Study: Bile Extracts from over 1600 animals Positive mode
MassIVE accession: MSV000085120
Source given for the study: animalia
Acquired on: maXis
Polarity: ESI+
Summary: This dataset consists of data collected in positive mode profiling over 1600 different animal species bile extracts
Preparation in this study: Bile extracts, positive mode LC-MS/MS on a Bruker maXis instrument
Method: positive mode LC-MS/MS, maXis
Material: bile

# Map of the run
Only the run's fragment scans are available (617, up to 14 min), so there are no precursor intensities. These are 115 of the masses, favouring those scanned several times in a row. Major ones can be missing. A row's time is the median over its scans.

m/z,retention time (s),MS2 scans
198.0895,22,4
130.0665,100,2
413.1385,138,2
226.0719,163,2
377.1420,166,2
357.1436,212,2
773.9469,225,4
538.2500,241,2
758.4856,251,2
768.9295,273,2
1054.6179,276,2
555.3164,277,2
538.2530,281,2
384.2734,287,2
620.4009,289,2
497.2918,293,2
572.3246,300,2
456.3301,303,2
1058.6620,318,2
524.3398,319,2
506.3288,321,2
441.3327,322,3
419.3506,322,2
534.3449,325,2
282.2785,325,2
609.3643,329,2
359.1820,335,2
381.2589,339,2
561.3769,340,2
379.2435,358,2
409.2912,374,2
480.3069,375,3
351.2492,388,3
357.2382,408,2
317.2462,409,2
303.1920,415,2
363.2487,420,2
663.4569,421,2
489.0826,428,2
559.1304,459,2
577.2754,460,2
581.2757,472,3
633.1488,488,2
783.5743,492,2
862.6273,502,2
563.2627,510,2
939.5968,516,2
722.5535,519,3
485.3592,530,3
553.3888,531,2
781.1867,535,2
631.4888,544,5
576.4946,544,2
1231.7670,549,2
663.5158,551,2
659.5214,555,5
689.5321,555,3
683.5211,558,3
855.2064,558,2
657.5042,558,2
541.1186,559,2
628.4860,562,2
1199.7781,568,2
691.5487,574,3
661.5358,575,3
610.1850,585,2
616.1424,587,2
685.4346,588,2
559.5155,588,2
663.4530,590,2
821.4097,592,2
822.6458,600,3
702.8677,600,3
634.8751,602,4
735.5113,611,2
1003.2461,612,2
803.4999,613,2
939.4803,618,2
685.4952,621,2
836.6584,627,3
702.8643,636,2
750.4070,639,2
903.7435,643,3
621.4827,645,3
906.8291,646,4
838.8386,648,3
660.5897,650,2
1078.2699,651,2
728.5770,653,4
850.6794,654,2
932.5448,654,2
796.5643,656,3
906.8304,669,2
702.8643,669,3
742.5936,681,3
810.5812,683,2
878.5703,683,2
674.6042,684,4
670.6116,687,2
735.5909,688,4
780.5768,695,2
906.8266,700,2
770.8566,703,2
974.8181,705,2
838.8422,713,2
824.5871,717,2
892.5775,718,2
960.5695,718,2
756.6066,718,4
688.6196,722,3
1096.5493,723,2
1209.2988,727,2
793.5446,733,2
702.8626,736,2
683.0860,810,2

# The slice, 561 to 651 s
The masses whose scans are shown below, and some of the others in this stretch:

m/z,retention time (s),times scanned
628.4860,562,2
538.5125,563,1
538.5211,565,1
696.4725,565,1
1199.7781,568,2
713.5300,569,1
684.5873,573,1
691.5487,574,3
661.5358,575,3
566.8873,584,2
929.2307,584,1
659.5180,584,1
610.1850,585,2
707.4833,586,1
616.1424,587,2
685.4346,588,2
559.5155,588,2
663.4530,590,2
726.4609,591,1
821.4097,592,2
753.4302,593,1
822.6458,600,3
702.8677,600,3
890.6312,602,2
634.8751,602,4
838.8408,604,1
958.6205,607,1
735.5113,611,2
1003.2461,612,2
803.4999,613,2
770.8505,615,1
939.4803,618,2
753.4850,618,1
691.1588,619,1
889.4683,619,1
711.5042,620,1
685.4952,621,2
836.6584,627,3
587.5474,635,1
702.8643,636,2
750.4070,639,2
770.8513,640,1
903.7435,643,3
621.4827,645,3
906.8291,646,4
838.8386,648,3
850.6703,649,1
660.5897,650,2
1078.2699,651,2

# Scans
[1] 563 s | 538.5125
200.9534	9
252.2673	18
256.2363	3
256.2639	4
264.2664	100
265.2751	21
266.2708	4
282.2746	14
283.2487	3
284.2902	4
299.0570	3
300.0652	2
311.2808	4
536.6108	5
The ion is C34H68NO3+. A better scan would help confirm this.

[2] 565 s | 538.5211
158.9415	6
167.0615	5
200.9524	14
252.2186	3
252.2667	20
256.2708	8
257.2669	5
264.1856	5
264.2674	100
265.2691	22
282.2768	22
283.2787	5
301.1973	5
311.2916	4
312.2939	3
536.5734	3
Likely the lipid Cer 34:1;O2 (C34H67NO3, [M+H]+). A better scan would help confirm this.
Peak formulas, by exact mass:
- 264.2674 C18H34N+

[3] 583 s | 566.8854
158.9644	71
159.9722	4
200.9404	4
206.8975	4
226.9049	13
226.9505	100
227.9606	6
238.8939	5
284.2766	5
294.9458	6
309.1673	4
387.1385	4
Likely salt cluster ion.

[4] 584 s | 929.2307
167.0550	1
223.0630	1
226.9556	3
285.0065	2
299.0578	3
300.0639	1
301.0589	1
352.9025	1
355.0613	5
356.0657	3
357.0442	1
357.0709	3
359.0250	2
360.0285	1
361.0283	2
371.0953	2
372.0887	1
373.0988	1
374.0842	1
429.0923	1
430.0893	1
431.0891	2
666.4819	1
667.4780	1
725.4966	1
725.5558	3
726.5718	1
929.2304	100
Likely siloxane background ion. A better scan would help confirm this.

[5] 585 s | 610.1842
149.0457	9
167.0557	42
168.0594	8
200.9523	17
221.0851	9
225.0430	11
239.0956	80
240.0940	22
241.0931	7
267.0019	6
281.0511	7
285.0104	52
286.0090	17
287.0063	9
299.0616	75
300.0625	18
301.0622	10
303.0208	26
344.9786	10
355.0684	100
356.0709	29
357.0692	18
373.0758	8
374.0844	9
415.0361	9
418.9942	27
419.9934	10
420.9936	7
Likely siloxane background ion.

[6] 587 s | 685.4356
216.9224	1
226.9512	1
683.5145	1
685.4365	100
The ion is C42H63NaO4P+. Another ion of the same compound would help confirm this.

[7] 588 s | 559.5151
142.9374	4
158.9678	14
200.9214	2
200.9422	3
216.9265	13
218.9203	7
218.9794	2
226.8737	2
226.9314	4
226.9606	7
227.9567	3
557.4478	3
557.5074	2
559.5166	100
Likely inorganic or metal-containing ion. A better scan would help confirm this.

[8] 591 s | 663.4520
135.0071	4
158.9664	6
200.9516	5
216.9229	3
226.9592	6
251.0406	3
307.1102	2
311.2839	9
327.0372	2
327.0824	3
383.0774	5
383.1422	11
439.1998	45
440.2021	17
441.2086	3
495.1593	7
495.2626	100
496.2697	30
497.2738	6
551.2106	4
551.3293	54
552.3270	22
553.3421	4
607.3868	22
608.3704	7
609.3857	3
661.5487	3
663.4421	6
Likely Tris(2,4-di-tert-butylphenyl)phosphate, CC(C)(C)c1ccc(OP(=O)(Oc2ccc(C(C)(C)C)cc2C(C)(C)C)Oc2ccc(C(C)(C)C)cc2C(C)(C)C)c(C(C)(C)C)c1 (C42H63O4P, [M+H]+).
Candidates for C42H63O4P [M+H]+, with the chance of each:
- Tris(2,4-di-tert-butylphenyl)phosphate, CC(C)(C)c1ccc(OP(=O)(Oc2ccc(C(C)(C)C)cc2C(C)(C)C)Oc2ccc(C(C)(C)C)cc2C(C)(C)C)c(C(C)(C)C)c1, p=82%
- none of these, p=18%
Peak formulas, by exact mass:
- 383.1422 C22H24O4P+
- 495.2626 C30H40O4P+ (loss of C12H24)
- 551.3293 C34H48O4P+ (loss of C8H16)
- 607.3868 C38H56O4P+ (loss of C4H8)

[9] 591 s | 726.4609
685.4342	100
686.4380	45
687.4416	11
Ion formula probably C32H74NO12P2+. Another ion of the same compound would help confirm this.

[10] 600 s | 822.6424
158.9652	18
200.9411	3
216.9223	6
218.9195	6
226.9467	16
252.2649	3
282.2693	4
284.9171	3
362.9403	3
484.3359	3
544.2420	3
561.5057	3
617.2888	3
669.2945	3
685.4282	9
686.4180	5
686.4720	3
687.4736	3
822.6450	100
Ion formula probably C46H89NNaO9+. A better scan would help confirm this.

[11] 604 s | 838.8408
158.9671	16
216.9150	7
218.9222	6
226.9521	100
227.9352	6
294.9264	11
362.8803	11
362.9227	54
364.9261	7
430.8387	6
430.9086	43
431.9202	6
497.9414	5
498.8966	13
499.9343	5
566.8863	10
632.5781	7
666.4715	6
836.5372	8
Likely salt cluster ion.

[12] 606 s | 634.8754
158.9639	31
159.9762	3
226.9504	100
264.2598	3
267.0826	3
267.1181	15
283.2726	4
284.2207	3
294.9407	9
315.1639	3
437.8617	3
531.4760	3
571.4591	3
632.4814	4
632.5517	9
Likely salt cluster ion.

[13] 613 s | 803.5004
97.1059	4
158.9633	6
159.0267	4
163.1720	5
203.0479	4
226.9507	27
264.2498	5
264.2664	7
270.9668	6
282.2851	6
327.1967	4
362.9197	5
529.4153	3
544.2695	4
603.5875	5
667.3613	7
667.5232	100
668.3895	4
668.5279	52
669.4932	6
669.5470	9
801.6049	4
Ion formula probably C42H78KNaO8P+. Another ion of the same compound would help confirm this.
Peak formulas, by exact mass:
- 226.9507 C6H5KO5P+
- 669.4932 C40H70KO5+

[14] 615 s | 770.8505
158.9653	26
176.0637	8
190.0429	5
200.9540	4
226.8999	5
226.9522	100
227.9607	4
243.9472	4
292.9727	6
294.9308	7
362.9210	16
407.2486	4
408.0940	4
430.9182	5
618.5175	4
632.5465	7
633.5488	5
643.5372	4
Likely salt cluster ion.

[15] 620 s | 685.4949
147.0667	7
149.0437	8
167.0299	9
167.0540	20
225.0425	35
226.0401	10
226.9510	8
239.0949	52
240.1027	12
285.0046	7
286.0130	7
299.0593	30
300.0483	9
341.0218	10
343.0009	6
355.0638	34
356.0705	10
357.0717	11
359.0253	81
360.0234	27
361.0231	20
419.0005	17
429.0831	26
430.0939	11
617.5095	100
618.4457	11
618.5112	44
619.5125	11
Likely siloxane background ion. A better scan would help confirm this.

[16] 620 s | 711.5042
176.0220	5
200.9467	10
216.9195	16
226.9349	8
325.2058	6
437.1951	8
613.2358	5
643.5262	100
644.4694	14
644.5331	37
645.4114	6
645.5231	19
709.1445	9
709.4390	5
Formula candidates: C37H73N2NaO7P+, score 0.11. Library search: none.

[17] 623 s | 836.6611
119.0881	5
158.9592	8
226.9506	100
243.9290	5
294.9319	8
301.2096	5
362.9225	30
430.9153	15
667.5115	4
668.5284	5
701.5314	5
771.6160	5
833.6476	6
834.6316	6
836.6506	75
The ion is C47H91NNaO9+. Another ion of the same compound would help confirm this. Much of the strong signal is not assigned to this ion.

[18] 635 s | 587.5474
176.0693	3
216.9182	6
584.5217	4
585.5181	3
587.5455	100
Likely inorganic or metal-containing ion. A better scan would help confirm this.

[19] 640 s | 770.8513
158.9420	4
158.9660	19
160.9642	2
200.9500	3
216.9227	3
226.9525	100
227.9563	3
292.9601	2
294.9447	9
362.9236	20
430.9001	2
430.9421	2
Likely salt cluster ion. A better scan would help confirm this.

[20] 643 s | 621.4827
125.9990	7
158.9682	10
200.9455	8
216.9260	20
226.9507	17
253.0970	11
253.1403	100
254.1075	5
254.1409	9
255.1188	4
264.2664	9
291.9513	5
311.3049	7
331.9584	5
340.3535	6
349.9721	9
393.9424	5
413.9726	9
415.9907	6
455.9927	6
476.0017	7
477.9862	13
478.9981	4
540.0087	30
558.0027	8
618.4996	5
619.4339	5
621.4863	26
Ion C39H66NaO4+, likely [M+Na]+ of C39H66O4; structure open. A better scan would help confirm this.
Candidates for C39H66O4 [M+Na]+, with the chance of each:
- CC(C)CCCC(C)C1CCC2C3CC=C4CC(OC(=O)CCCCCCCCCCC(=O)O)CCC4(C)C3CCC12C, p=23%
- CCOC(=O)CCCCCCCCC(=O)OC1CCC2(C)C(=CCC3C2CCC2(C)C(C(C)CCCC(C)C)CCC32)C1, p=13%
- CCC1CC(C)OC(CCCCC(=O)OC2CCC3(C)C(=CCC4C3CCC3(C)C(C(C)CCCC(C)C)CCC43)C2)O1, p=5%
- none of these, p=59%
Peak formulas, by exact mass:
- 253.1403 C12H22NaO4+
- 621.4863 precursor

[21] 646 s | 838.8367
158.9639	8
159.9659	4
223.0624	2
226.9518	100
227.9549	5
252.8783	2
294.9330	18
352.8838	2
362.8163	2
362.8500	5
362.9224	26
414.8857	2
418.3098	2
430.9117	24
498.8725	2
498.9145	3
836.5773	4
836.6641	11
Likely salt cluster ion.

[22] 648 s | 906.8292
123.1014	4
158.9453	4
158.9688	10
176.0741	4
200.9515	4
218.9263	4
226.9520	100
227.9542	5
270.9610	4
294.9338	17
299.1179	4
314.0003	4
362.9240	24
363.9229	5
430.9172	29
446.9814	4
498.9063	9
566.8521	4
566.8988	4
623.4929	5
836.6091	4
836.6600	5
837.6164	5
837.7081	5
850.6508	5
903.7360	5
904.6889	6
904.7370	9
Likely salt cluster ion. A better scan would help confirm this.

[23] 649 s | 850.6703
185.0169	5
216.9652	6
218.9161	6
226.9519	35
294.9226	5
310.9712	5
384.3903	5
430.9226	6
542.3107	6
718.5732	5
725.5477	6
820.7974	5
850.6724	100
Ion formula probably C50H93NO7P+. A better scan would help confirm this.

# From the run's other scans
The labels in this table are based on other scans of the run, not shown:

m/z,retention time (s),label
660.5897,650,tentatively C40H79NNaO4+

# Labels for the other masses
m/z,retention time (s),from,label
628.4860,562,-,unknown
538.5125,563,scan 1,probably C34H68NO3+
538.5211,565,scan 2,"likely Cer 34:1;O2, C34H67NO3 [M+H]+"
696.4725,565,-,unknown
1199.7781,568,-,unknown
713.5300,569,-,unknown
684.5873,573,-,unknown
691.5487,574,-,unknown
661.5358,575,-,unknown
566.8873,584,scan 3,probably a salt cluster ion
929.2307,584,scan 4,probably a siloxane background ion
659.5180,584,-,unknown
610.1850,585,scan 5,probably a siloxane background ion
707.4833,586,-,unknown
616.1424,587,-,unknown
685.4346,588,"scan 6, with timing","probably [M+Na]+ of the molecule that gives 663.4530 (likely Tris(2,4-di-tert-butylphenyl)phosphate), usually a lab contaminant"
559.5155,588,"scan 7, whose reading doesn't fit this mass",unknown
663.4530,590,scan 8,"likely Tris(2,4-di-tert-butylphenyl)phosphate, C42H63O4P [M+H]+, usually a lab contaminant"
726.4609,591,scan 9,tentatively C32H74NO12P2+
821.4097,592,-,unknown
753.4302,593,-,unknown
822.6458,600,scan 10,tentatively C46H89NNaO9+
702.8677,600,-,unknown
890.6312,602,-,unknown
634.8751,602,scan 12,probably a salt cluster ion
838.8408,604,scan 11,probably a salt cluster ion
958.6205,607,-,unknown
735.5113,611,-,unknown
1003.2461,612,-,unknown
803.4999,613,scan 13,tentatively C42H78KNaO8P+
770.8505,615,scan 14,probably a salt cluster ion
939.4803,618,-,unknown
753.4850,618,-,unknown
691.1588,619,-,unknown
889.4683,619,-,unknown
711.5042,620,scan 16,unknown
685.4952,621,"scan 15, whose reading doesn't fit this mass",unknown
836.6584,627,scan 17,probably C47H91NNaO9+ (the spectrum may be mixed)
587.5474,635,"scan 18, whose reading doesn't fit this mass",unknown
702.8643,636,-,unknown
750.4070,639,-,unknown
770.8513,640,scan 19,probably a salt cluster ion
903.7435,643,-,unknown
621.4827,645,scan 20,probably C39H66O4 [M+Na]+
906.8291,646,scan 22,probably a salt cluster ion
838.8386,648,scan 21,probably a salt cluster ion
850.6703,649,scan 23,tentatively C50H93NO7P+
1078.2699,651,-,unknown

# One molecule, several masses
- At 590 s, 2 masses probably come from one molecule, likely Tris(2,4-di-tert-butylphenyl)phosphate (C42H63O4P), usually a lab contaminant: 663.4530 [M+H]+ and 685.4346 [M+Na]+.